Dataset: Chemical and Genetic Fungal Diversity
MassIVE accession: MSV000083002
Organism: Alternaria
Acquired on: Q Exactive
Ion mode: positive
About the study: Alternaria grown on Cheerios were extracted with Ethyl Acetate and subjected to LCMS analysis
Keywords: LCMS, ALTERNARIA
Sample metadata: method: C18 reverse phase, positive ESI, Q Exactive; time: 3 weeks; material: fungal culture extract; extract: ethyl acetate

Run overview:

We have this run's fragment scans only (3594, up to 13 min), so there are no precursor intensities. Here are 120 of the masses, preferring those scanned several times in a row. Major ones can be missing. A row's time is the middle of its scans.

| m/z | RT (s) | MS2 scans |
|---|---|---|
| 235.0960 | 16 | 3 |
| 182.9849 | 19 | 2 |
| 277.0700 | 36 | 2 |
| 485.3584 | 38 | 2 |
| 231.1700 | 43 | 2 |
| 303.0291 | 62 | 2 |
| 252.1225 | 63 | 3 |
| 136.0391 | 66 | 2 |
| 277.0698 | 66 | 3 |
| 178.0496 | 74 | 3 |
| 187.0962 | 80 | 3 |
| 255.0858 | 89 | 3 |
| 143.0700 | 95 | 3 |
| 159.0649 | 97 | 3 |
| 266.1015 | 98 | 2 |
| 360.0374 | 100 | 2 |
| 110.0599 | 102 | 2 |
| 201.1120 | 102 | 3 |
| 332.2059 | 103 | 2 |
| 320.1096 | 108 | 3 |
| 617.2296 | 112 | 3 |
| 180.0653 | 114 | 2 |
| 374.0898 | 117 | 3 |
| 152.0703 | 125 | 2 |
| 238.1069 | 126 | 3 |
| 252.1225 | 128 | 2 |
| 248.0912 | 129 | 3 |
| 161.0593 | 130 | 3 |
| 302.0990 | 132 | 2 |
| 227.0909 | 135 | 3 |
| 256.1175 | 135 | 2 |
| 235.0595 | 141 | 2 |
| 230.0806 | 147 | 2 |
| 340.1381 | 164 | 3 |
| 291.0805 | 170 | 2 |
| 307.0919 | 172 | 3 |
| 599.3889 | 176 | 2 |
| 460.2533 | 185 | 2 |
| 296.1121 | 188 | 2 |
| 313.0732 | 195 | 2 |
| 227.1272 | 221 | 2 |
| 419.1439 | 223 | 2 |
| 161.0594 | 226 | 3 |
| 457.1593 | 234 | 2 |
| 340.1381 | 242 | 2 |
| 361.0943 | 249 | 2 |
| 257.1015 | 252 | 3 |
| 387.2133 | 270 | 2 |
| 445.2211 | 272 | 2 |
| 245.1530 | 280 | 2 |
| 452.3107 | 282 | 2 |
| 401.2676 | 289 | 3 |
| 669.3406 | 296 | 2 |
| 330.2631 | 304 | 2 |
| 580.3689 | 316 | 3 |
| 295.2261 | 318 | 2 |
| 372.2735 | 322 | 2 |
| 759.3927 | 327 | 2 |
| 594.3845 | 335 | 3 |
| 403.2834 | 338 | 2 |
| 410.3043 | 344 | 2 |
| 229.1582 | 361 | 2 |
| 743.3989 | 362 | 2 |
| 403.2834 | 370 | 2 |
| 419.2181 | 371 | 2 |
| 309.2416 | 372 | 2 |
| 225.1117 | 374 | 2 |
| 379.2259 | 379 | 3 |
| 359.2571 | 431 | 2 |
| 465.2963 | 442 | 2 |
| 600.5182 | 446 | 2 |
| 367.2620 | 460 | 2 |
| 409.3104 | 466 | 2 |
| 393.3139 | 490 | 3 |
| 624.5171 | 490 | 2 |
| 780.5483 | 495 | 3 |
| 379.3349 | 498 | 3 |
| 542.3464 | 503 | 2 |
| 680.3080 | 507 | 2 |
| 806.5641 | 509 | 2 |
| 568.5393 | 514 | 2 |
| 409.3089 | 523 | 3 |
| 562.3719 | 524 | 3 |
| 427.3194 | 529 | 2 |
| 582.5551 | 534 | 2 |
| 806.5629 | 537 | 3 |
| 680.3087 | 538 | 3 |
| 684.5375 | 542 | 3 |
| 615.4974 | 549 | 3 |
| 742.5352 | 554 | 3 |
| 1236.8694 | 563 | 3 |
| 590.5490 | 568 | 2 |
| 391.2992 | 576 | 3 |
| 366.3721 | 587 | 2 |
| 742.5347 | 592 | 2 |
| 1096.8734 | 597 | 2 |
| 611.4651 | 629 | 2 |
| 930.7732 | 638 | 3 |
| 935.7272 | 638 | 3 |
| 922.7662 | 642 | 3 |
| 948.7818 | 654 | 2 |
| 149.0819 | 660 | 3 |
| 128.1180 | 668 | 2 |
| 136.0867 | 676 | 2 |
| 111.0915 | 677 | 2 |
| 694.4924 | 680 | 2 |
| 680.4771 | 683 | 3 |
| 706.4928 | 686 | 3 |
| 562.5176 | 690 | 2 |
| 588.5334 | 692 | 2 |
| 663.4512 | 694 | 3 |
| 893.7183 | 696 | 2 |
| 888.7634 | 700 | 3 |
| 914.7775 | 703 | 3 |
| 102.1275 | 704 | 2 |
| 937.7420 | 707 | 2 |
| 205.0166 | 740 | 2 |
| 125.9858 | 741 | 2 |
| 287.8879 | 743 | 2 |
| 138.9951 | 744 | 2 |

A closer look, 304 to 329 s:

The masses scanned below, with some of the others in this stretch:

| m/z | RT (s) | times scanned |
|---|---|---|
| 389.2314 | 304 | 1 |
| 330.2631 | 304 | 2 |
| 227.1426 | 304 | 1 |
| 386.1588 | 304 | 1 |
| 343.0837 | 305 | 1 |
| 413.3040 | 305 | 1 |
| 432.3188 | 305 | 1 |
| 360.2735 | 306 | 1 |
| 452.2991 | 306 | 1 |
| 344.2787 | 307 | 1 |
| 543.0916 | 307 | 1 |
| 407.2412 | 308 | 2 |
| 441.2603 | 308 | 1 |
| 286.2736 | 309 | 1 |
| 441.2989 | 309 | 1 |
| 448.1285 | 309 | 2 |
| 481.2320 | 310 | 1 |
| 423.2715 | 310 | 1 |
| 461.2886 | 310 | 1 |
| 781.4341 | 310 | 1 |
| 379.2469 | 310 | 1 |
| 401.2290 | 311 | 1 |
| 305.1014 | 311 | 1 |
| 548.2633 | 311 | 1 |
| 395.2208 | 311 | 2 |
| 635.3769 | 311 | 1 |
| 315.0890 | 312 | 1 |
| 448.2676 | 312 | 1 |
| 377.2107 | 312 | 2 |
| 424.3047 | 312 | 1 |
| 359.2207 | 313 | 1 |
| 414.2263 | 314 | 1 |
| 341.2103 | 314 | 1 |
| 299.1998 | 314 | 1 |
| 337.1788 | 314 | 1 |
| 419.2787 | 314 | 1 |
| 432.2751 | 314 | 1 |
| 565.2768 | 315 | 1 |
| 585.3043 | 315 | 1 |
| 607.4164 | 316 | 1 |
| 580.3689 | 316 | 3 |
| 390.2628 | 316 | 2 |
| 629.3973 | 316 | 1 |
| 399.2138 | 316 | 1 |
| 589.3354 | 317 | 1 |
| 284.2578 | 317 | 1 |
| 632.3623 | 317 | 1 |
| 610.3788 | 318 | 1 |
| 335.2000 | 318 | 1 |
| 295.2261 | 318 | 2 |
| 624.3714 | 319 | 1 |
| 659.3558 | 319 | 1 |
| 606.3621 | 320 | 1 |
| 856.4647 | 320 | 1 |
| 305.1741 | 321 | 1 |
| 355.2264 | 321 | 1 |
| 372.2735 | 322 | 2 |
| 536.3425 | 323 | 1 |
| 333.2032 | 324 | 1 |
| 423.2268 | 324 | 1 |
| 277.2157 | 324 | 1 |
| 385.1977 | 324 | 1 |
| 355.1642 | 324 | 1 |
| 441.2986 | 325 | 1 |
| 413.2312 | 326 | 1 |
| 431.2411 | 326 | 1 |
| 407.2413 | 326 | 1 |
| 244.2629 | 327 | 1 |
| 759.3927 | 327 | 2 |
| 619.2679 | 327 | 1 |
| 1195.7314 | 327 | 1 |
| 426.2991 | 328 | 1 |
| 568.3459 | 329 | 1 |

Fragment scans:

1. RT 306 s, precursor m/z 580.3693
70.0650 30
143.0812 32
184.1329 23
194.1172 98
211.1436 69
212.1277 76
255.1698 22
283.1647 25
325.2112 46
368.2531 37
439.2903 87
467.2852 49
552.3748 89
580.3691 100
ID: Ion C29H50N5O7+, likely [M+H]+ of C29H49N5O7; structure open. Likely class: Peptidomimetics.
Peaks: 70.0650 = C4H8N+; 143.0812 = C6H11N2O2+; 184.1329 = C10H18NO2+; 194.1172 = C11H16NO2+; 211.1436 = C11H19N2O2+; 212.1277 = C11H18NO3+; 255.1698 = C13H23N2O3+; 283.1647 = C14H23N2O4+; 325.2112 = C17H29N2O4+; 368.2531 = C19H34N3O4+; 439.2903 = C22H39N4O5+; 467.2852 = C23H39N4O6+; 552.3748 = C28H50N5O6+ (CO lost); 580.3691 = C29H50N5O7+ precursor

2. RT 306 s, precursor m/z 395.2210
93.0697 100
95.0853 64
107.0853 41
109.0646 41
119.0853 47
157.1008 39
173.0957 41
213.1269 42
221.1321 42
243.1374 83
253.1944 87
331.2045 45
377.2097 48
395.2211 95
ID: The ion is C25H31O4+.
Peaks: 93.0697 = C7H9+; 95.0853 = C7H11+; 107.0853 = C8H11+; 109.0646 = C7H9O+; 119.0853 = C9H11+; 157.1008 = C12H13+; 173.0957 = C12H13O+; 213.1269 = C15H17O+; 221.1321 = C17H17+; 243.1374 = C16H19O2+; 253.1944 = C19H25+; 331.2045 = C24H27O+ (CH2O2 + H2O lost); 377.2097 = C25H29O3+ (H2O lost); 395.2211 = C25H31O4+ precursor

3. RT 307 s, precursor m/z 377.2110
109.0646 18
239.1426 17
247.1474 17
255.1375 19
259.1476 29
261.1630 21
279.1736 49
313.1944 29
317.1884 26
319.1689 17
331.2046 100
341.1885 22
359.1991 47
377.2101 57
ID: The ion is C25H29O3+.
Peaks: 109.0646 = C7H9O+; 239.1426 = C17H19O+; 247.1474 = C19H19+; 255.1375 = C17H19O2+; 259.1476 = C20H19+; 261.1630 = C20H21+; 279.1736 = C20H23O+ (C5H6O2 lost); 313.1944 = C24H25+ (CH2O2 + H2O lost); 317.1884 = C23H25O+ (C2H4O2 lost); 319.1689 = C22H23O2+ (C3H6O lost); 331.2046 = C24H27O+ (CH2O2 lost); 341.1885 = C25H25O+ (2 H2O lost); 359.1991 = C25H27O2+ (H2O lost); 377.2101 = C25H29O3+ precursor

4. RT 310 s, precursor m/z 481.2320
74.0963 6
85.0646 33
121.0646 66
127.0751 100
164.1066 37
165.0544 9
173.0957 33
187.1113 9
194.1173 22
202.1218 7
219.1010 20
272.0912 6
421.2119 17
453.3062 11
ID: Best ion formula, uncertain: C27H33N2O6+. This scan alone may not settle the call.
Peaks: 74.0963 = C4H12N+; 85.0646 = C5H9O+; 121.0646 = C8H9O+; 127.0751 = C7H11O2+; 164.1066 = C10H14NO+; 165.0544 = C9H9O3+; 173.0957 = C12H13O+; 187.1113 = C13H15O+; 194.1173 = C11H16NO2+; 202.1218 = C13H16NO+; 219.1010 = C13H15O3+; 272.0912 = C15H14NO4+; 421.2119 = C25H29N2O4+ (C2H4O2 lost)

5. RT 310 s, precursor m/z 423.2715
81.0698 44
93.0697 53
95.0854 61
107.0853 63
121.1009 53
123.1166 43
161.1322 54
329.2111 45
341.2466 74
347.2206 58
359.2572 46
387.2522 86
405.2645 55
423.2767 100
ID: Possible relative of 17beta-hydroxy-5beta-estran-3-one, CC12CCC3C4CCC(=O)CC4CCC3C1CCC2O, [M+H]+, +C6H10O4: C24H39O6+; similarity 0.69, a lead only. Small ions: 161.1322 C12H17+, 123.1166 C9H15+, 121.1009 C9H13+, 107.0853 C8H11+, 95.0854 C7H11+, 93.0697 C7H9+, 81.0698 C6H9+.

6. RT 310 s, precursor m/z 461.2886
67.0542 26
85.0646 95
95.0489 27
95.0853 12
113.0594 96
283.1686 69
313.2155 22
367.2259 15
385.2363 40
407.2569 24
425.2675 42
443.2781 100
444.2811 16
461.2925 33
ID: The ion is C27H41O6+.
Peaks: 67.0542 = C5H7+; 85.0646 = C5H9O+; 95.0489 = C6H7O+; 95.0853 = C7H11+; 113.0594 = C6H9O2+; 283.1686 = C19H23O2+; 313.2155 = C21H29O2+; 367.2259 = C24H31O3+; 385.2363 = C24H33O4+ (C3H8O2 lost); 407.2569 = C27H35O3+ (3 H2O lost); 425.2675 = C27H37O4+ (2 H2O lost); 443.2781 = C27H39O5+ (H2O lost); 461.2925 = C27H41O6+ precursor

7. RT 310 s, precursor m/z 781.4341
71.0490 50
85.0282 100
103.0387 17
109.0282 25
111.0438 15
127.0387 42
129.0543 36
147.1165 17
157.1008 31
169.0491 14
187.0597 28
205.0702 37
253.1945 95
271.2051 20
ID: Ion C41H65O14+, likely [M+H]+ of C41H64O14; structure open. Likely class: Steroids and steroid derivatives.
Peaks: 71.0490 = C4H7O+; 85.0282 = C4H5O2+; 103.0387 = C4H7O3+; 109.0282 = C6H5O2+; 111.0438 = C6H7O2+; 127.0387 = C6H7O3+; 129.0543 = C6H9O3+; 147.1165 = C11H15+; 157.1008 = C12H13+; 169.0491 = C8H9O4+; 187.0597 = C8H11O5+; 205.0702 = C8H13O6+; 253.1945 = C19H25+; 271.2051 = C19H27O+

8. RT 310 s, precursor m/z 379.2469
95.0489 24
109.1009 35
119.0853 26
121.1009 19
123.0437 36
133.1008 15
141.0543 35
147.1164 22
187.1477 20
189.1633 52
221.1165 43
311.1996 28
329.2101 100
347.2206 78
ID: Ion C22H35O5+, likely [M+H]+ of C22H34O5; structure open. Likely class: Prenol lipids.
Peaks: 95.0489 = C6H7O+; 109.1009 = C8H13+; 119.0853 = C9H11+; 121.1009 = C9H13+; 123.0437 = C7H7O2+; 133.1008 = C10H13+; 141.0543 = C7H9O3+; 147.1164 = C11H15+; 187.1477 = C14H19+; 189.1633 = C14H21+; 221.1165 = C13H17O3+; 311.1996 = C21H27O2+; 329.2101 = C21H29O3+; 347.2206 = C21H31O4+ (CH4O lost)

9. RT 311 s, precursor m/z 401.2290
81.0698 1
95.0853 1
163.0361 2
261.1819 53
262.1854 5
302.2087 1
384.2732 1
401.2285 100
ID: Comes out with scan 8, and the two masses fit one molecule, C22H34O5, as [M+H]+ there and [M+Na]+ here. So this ion is probably C22H34NaO5+.
Peaks: 261.1819 = C15H26NaO2+; 401.2285 = C22H34NaO5+ precursor

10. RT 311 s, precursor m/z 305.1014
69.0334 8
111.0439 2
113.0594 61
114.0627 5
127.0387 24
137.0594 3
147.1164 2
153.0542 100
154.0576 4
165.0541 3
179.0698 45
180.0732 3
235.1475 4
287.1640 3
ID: Best ion formula, uncertain: C16H17O6+.
Peaks: 69.0334 = C4H5O+; 113.0594 = C6H9O2+; 127.0387 = C6H7O3+; 153.0542 = C8H9O3+; 179.0698 = C10H11O3+

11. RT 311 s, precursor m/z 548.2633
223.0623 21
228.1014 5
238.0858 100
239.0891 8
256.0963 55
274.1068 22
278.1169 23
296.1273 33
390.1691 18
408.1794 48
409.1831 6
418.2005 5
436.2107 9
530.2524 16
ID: Best ion formula, uncertain: C32H38NO7+.
Peaks: 223.0623 = C14H9NO2+•; 228.1014 = C14H14NO2+; 238.0858 = C15H12NO2+; 256.0963 = C15H14NO3+; 274.1068 = C15H16NO4+; 278.1169 = C18H16NO2+; 296.1273 = C18H18NO3+; 390.1691 = C24H24NO4+; 408.1794 = C24H26NO5+; 418.2005 = C26H28NO4+; 436.2107 = C26H30NO5+; 530.2524 = C32H36NO6+ (H2O lost)

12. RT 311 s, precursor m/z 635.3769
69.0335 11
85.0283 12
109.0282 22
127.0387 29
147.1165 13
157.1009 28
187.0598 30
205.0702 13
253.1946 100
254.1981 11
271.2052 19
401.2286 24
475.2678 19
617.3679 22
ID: The ion is C35H55O10+. Likely class: Steroids and steroid derivatives.
Peaks: 69.0335 = C4H5O+; 85.0283 = C4H5O2+; 109.0282 = C6H5O2+; 127.0387 = C6H7O3+; 147.1165 = C11H15+; 157.1009 = C12H13+; 187.0598 = C8H11O5+; 205.0702 = C8H13O6+; 253.1946 = C19H25+; 271.2052 = C19H27O+; 475.2678 = C27H39O7+; 617.3679 = C35H53O9+ (H2O lost)

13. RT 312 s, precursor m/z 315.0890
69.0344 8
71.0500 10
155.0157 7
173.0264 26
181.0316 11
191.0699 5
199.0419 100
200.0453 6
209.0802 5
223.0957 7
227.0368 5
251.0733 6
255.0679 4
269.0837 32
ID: Ion C14H19O6S+, likely [M+H]+ of C14H18O6S; structure open.
Peaks: 155.0157 = C7H7O2S+; 173.0264 = C7H9O3S+; 181.0316 = C9H9O2S+; 191.0699 = C11H11O3+; 199.0419 = C9H11O3S+; 209.0802 = C11H13O4+; 223.0957 = C12H15O4+ (C2H4O2S lost); 227.0368 = C10H11O4S+ (C4H8O2 lost); 251.0733 = C13H15O3S+ (CH2O2 + H2O lost); 255.0679 = C12H15O4S+ (C2H4O2 lost); 269.0837 = C13H17O4S+ (CH2O2 lost)

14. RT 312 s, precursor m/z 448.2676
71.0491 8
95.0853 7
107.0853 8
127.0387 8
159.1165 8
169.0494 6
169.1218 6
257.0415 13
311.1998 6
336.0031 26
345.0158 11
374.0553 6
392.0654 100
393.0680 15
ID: Best ion formula, uncertain: C25H38NO6+. This scan alone may not settle the call. Some main peaks are unassigned, so the spectrum may be mixed.

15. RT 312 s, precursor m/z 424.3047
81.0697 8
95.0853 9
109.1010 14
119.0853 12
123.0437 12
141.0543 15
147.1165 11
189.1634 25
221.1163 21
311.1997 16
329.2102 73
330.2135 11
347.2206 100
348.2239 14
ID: The ion is C24H42NO5+.
Peaks: 81.0697 = C6H9+; 95.0853 = C7H11+; 109.1010 = C8H13+; 119.0853 = C9H11+; 123.0437 = C7H7O2+; 141.0543 = C7H9O3+; 147.1165 = C11H15+; 189.1634 = C14H21+; 221.1163 = C13H17O3+; 311.1997 = C21H27O2+; 329.2102 = C21H29O3+; 347.2206 = C21H31O4+
Chance of each structure for C24H38O5 [M+NH4]+: 6,7-Diacetoxy-8,14-labdadiene-13-ol, C=CC(C)(O)CCC1=C(C)C(OC(C)=O)C(OC(C)=O)C2C(C)(C)CCCC12C (0.14); CC(=O)OCC=C(C)C(CC1C(C)C(=O)CC2C(C)(C)CCCC12C)OC(C)=O (0.04); not listed (0.82)

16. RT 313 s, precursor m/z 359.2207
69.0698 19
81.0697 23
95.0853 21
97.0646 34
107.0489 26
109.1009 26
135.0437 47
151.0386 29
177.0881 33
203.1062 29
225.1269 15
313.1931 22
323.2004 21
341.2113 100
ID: The ion is C22H31O4+.
Peaks: 69.0698 = C5H9+; 81.0697 = C6H9+; 95.0853 = C7H11+; 97.0646 = C6H9O+; 107.0489 = C7H7O+; 109.1009 = C8H13+; 135.0437 = C8H7O2+; 151.0386 = C8H7O3+; 203.1062 = C13H15O2+; 225.1269 = C16H17O+; 323.2004 = C22H27O2+ (2 H2O lost); 341.2113 = C22H29O3+ (H2O lost)

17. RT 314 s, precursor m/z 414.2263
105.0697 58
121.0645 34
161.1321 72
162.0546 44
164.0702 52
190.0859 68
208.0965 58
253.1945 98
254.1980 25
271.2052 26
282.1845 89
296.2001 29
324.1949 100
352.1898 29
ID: The ion is C24H32NO5+.
Peaks: 105.0697 = C8H9+; 121.0645 = C8H9O+; 161.1321 = C12H17+; 162.0546 = C9H8NO2+; 164.0702 = C9H10NO2+; 190.0859 = C11H12NO2+; 208.0965 = C11H14NO3+; 253.1945 = C19H25+; 271.2052 = C19H27O+; 282.1845 = C19H24NO+; 296.2001 = C20H26NO+; 324.1949 = C21H26NO2+ (C3H6O3 lost); 352.1898 = C22H26NO3+ (C2H6O2 lost)

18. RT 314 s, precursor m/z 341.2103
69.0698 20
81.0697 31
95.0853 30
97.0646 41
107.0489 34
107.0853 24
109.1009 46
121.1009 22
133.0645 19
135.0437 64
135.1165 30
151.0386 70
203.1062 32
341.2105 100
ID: The ion is C22H29O3+.
Peaks: 69.0698 = C5H9+; 81.0697 = C6H9+; 95.0853 = C7H11+; 97.0646 = C6H9O+; 107.0489 = C7H7O+; 107.0853 = C8H11+; 109.1009 = C8H13+; 121.1009 = C9H13+; 133.0645 = C9H9O+; 135.0437 = C8H7O2+; 135.1165 = C10H15+; 151.0386 = C8H7O3+; 203.1062 = C13H15O2+; 341.2105 = C22H29O3+ precursor

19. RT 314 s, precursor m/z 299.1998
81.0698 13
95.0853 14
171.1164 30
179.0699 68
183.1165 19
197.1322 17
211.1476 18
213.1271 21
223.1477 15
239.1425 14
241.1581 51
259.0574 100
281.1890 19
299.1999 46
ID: The ion is C20H27O2+.
Peaks: 81.0698 = C6H9+; 95.0853 = C7H11+; 171.1164 = C13H15+; 183.1165 = C14H15+; 197.1322 = C15H17+; 211.1476 = C16H19+ (C4H8O2 lost); 213.1271 = C15H17O+ (C5H10O lost); 223.1477 = C17H19+ (C3H8O2 lost); 239.1425 = C17H19O+ (C3H8O lost); 241.1581 = C17H21O+ (C3H6O lost); 281.1890 = C20H25O+ (H2O lost); 299.1999 = C20H27O2+ precursor

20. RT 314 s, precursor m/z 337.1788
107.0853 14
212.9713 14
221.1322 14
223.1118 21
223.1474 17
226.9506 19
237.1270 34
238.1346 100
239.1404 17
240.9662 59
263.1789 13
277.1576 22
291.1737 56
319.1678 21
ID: Ion C22H25O3+, likely [M+H]+ of C22H24O3; structure open.
Peaks: 107.0853 = C8H11+; 221.1322 = C17H17+; 223.1118 = C16H15O+; 223.1474 = C17H19+; 237.1270 = C17H17O+; 238.1346 = C17H18O+•; 263.1789 = C20H23+ (C2H2O3 lost); 277.1576 = C20H21O+ (C2H4O2 lost); 291.1737 = C21H23O+ (CH2O2 lost); 319.1678 = C22H23O2+ (H2O lost)
Chance of each structure for C22H24O3 [M+H]+: COc1cc(C)c2cc(C(C)=CC=CC(C)=CC(=O)O)ccc2c1C (0.15); not listed (0.85)

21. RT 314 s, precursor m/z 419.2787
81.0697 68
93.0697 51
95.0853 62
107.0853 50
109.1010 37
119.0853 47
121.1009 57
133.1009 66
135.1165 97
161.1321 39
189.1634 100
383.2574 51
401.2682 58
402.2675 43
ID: Ion C25H39O5+, likely [M+H]+ of C25H38O5; structure open.
Peaks: 81.0697 = C6H9+; 93.0697 = C7H9+; 95.0853 = C7H11+; 107.0853 = C8H11+; 109.1010 = C8H13+; 119.0853 = C9H11+; 121.1009 = C9H13+; 133.1009 = C10H13+; 135.1165 = C10H15+; 161.1321 = C12H17+; 189.1634 = C14H21+; 383.2574 = C25H35O3+ (2 H2O lost); 401.2682 = C25H37O4+ (H2O lost)

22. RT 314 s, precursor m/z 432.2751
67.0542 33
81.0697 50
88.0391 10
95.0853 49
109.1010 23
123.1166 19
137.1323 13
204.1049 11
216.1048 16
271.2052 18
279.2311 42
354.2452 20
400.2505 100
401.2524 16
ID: Ion C22H42NO5S+, likely [M+H]+ of C22H41NO5S; structure open.
Peaks: 67.0542 = C5H7+; 81.0697 = C6H9+; 88.0391 = C3H6NO2+; 95.0853 = C7H11+; 109.1010 = C8H13+; 123.1166 = C9H15+; 137.1323 = C10H17+; 204.1049 = C9H18NO2S+; 216.1048 = C10H18NO2S+; 271.2052 = C19H27O+; 279.2311 = C18H31O2+; 354.2452 = C20H36NO2S+ (C2H6O3 lost); 400.2505 = C21H38NO4S+ (CH4O lost)

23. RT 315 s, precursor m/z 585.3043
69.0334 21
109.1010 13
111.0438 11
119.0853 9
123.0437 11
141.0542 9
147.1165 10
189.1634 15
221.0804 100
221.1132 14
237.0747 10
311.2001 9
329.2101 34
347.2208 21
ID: Best ion formula, uncertain: C33H45O9+.
Peaks: 69.0334 = C4H5O+; 109.1010 = C8H13+; 111.0438 = C6H7O2+; 119.0853 = C9H11+; 123.0437 = C7H7O2+; 141.0542 = C7H9O3+; 147.1165 = C11H15+; 189.1634 = C14H21+; 221.0804 = C12H13O4+; 237.0747 = C12H13O5+; 311.2001 = C21H27O2+; 329.2101 = C21H29O3+; 347.2208 = C21H31O4+

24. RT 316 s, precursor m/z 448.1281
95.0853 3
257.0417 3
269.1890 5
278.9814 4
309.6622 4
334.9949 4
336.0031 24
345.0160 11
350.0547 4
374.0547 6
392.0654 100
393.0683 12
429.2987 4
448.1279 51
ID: Likely metal adduct ion.

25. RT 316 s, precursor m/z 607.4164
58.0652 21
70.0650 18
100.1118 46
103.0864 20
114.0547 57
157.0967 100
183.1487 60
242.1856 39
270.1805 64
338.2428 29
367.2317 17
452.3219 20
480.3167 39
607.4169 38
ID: Ion C31H55N6O6+, likely [M+H]+ of C31H54N6O6; structure open.
Peaks: 58.0652 = C3H8N+; 70.0650 = C4H8N+; 100.1118 = C6H14N+; 103.0864 = C4H11N2O+; 114.0547 = C5H8NO2+; 157.0967 = C7H13N2O2+; 183.1487 = C10H19N2O+; 242.1856 = C12H24N3O2+; 270.1805 = C13H24N3O3+; 338.2428 = C18H32N3O3+; 452.3219 = C23H42N5O4+; 480.3167 = C24H42N5O5+; 607.4169 = C31H55N6O6+ precursor

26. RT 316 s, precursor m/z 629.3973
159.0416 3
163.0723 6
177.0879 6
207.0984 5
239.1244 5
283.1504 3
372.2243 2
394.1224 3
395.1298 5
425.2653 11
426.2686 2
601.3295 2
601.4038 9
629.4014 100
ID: Comes out with scan 25, and together they fit one molecule, C31H54N6O6, as [M+H]+ there and [M+Na]+ here. So this ion is probably C31H54N6NaO6+.
Peaks: 425.2653 = C25H38NaO4+; 601.4038 = C30H54N6NaO5+ (CO lost); 629.4014 = C31H54N6NaO6+ precursor

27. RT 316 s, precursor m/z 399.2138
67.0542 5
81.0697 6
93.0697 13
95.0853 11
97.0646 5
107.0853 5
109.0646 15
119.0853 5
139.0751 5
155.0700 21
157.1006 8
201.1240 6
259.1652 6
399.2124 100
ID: Ion C22H32NaO5+, likely [M+Na]+ of C22H32O5; structure open.
Peaks: 67.0542 = C5H7+; 81.0697 = C6H9+; 93.0697 = C7H9+; 95.0853 = C7H11+; 97.0646 = C6H9O+; 107.0853 = C8H11+; 109.0646 = C7H9O+; 119.0853 = C9H11+; 139.0751 = C8H11O2+; 155.0700 = C8H11O3+; 157.1006 = C12H13+; 201.1240 = C12H18NaO+; 399.2124 = C22H32NaO5+ precursor

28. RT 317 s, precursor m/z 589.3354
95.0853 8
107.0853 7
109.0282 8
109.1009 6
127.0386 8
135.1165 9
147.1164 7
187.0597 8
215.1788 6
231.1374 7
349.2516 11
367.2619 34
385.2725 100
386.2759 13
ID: Ion C33H49O9+, likely [M+H]+ of C33H48O9; structure open.
Peaks: 95.0853 = C7H11+; 107.0853 = C8H11+; 109.0282 = C6H5O2+; 109.1009 = C8H13+; 127.0386 = C6H7O3+; 135.1165 = C10H15+; 147.1164 = C11H15+; 187.0597 = C8H11O5+; 215.1788 = C16H23+; 231.1374 = C15H19O2+; 349.2516 = C25H33O+; 367.2619 = C25H35O2+; 385.2725 = C25H37O3+

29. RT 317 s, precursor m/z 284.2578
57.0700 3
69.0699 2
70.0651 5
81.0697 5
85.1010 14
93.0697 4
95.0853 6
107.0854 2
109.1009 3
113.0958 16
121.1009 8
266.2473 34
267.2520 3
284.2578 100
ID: Ion C17H34NO2+, likely [M+H]+ of C17H33NO2; structure open.
Peaks: 57.0700 = C4H9+; 69.0699 = C5H9+; 70.0651 = C4H8N+; 81.0697 = C6H9+; 85.1010 = C6H13+; 93.0697 = C7H9+; 95.0853 = C7H11+; 107.0854 = C8H11+; 109.1009 = C8H13+; 113.0958 = C7H13O+; 121.1009 = C9H13+; 266.2473 = C17H32NO+ (H2O lost); 284.2578 = C17H34NO2+ precursor
Chance of each structure for C17H33NO2 [M+H]+: CCCCCCC(=O)CCCCC1CCC(O)C(C)N1 (in silico) (0.12); not listed (0.88)

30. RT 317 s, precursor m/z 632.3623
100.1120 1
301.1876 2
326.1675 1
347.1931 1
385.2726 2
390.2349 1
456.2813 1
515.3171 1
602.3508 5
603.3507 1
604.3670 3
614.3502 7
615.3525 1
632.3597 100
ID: Ion C30H51N5NaO8+, likely [M+Na]+ of C30H51N5O8; structure open. Likely class: Peptidomimetics. This scan alone may not settle the call.
Peaks: 100.1120 = C6H14N+; 301.1876 = C16H26N2NaO2+; 326.1675 = C13H25N3NaO5+; 347.1931 = C17H28N2NaO4+; 385.2726 = C25H37O3+; 602.3508 = C29H49N5NaO7+ (CH2O lost); 604.3670 = C29H51N5NaO7+ (CO lost); 614.3502 = C30H49N5NaO7+ (H2O lost); 632.3597 = C30H51N5NaO8+ precursor

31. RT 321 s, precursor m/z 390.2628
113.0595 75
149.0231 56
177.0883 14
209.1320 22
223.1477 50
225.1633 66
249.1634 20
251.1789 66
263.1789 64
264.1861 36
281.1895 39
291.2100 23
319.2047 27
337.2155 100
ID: Ion C23H36NO4+, likely [M+NH4]+ of C23H32O4; structure open.
Peaks: 113.0595 = C6H9O2+; 149.0231 = C8H5O3+; 209.1320 = C16H17+; 225.1633 = C17H21+; 263.1789 = C20H23+; 264.1861 = C20H24+•; 281.1895 = C20H25O+; 291.2100 = C22H27+; 319.2047 = C23H27O+; 337.2155 = C23H29O2+ (2 H2O + NH3 lost)

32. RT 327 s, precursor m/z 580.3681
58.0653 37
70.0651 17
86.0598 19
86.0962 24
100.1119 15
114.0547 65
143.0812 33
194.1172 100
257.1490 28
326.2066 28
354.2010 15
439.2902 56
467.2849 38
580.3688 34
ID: [M+H]+ of C29H49N5O7; a weak lead is CCC(C)C1NC(=O)C2CCCN2C(=O)C(C(C)C)OC(=O)CCNC(=O)C(C)N(C)C(=O)C(C(C)C)N(C)C1=O or something close to it. Likely class: Peptidomimetics.
Peaks: 58.0653 = C3H8N+; 70.0651 = C4H8N+; 86.0598 = C4H8NO+; 86.0962 = C5H12N+; 100.1119 = C6H14N+; 114.0547 = C5H8NO2+; 143.0812 = C6H11N2O2+; 194.1172 = C11H16NO2+; 257.1490 = C12H21N2O4+; 326.2066 = C16H28N3O4+; 354.2010 = C17H28N3O5+; 439.2902 = C22H39N4O5+; 467.2849 = C23H39N4O6+; 580.3688 = C29H50N5O7+ precursor

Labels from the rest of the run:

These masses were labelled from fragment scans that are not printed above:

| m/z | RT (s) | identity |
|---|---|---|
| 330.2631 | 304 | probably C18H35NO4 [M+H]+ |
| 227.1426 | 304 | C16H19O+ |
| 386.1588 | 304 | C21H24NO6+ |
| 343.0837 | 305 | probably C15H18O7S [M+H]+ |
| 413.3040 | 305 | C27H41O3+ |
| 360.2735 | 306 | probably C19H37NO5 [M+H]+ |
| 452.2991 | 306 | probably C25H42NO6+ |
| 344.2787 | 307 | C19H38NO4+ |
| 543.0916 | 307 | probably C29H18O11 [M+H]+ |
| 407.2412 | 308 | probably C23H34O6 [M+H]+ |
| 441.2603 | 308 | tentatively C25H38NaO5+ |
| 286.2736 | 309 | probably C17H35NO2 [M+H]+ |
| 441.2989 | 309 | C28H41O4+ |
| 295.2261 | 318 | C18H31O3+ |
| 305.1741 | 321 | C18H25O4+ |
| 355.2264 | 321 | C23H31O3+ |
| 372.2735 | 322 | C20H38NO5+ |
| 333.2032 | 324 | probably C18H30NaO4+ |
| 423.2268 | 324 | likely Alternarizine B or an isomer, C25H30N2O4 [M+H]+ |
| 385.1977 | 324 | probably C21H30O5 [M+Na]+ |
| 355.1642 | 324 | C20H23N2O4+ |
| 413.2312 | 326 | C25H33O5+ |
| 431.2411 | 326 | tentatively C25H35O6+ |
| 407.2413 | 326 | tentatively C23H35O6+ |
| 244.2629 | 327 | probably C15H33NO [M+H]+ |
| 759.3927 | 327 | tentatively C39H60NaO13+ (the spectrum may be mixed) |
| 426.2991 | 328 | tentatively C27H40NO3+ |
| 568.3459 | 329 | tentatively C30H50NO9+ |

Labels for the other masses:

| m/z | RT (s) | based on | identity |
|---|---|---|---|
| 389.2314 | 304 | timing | probably [M+H-H2O]+ of the molecule that gives 407.2412 (C23H34O6) |
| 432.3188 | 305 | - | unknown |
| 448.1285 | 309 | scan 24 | probably a metal adduct ion |
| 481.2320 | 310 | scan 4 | tentatively C27H33N2O6+ |
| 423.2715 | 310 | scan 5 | unknown |
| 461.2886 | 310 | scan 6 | C27H41O6+ |
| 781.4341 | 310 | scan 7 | probably C41H64O14 [M+H]+ |
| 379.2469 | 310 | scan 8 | probably C22H34O5 [M+H]+ |
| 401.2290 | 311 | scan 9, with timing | probably [M+Na]+ of the molecule that gives 379.2469 (C22H34O5) |
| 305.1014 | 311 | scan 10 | tentatively C16H17O6+ |
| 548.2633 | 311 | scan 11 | tentatively C32H38NO7+ |
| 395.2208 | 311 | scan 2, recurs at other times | C25H31O4+ (perhaps background, or a peak's tail) |
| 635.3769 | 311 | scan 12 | C35H55O10+ |
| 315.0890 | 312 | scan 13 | probably C14H18O6S [M+H]+ |
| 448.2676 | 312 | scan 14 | tentatively C25H38NO6+ (the spectrum may be mixed) |
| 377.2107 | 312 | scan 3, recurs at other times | C25H29O3+ (perhaps background, or a peak's tail) |
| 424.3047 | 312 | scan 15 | C24H42NO5+ |
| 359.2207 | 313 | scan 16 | C22H31O4+ |
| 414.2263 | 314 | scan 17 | C24H32NO5+ |
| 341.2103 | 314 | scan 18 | C22H29O3+ |
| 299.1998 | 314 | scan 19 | C20H27O2+ |
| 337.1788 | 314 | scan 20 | probably C22H24O3 [M+H]+ |
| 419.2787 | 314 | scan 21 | probably C25H38O5 [M+H]+ |
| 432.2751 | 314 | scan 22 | probably C22H41NO5S [M+H]+ |
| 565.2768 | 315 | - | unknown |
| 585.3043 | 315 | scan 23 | tentatively C33H45O9+ |
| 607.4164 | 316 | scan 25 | probably C31H54N6O6 [M+H]+ |
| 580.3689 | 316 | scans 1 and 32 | tentatively CCC(C)C1NC(=O)C2CCCN2C(=O)C(C(C)C)OC(=O)CCNC(=O)C(C)N(C)C(=O)C(C(C)C)N(C)C1=O or an isomer, C29H49N5O7 [M+H]+ |
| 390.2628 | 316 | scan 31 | probably C23H32O4 [M+NH4]+ |
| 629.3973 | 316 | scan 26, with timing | probably [M+Na]+ of the molecule that gives 607.4164 (C31H54N6O6) |
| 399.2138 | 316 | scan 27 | probably C22H32O5 [M+Na]+ |
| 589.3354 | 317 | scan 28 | probably C33H48O9 [M+H]+ |
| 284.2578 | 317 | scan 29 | probably C17H33NO2 [M+H]+ |
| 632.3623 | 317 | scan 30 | probably C30H51N5O8 [M+Na]+ |
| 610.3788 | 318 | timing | probably [M+H]+ of the molecule that gives 632.3623 (C30H51N5O8) |
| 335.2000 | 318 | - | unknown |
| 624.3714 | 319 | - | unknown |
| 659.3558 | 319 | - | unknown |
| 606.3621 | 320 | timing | probably [M+NH4]+ of the molecule that gives 589.3354 (C33H48O9) |
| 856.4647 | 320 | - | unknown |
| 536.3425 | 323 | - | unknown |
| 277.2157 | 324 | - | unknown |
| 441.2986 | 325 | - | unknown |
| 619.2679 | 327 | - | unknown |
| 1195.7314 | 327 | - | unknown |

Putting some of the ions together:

- At 308 s, 2 masses probably come from one molecule, C23H34O6: 407.2412 [M+H]+ and 389.2314 [M+H-H2O]+.
- At 310 s, 2 masses probably come from one molecule, C22H34O5: 379.2469 [M+H]+ and 401.2290 [M+Na]+.
- At 316 s, 2 masses probably come from one molecule, C31H54N6O6: 607.4164 [M+H]+ and 629.3973 [M+Na]+.
- At 317 s, 2 masses probably come from one molecule, C33H48O9: 589.3354 [M+H]+ and 606.3621 [M+NH4]+.
- At 317 s, 2 masses probably come from one molecule, C30H51N5O8: 632.3623 [M+Na]+ and 610.3788 [M+H]+.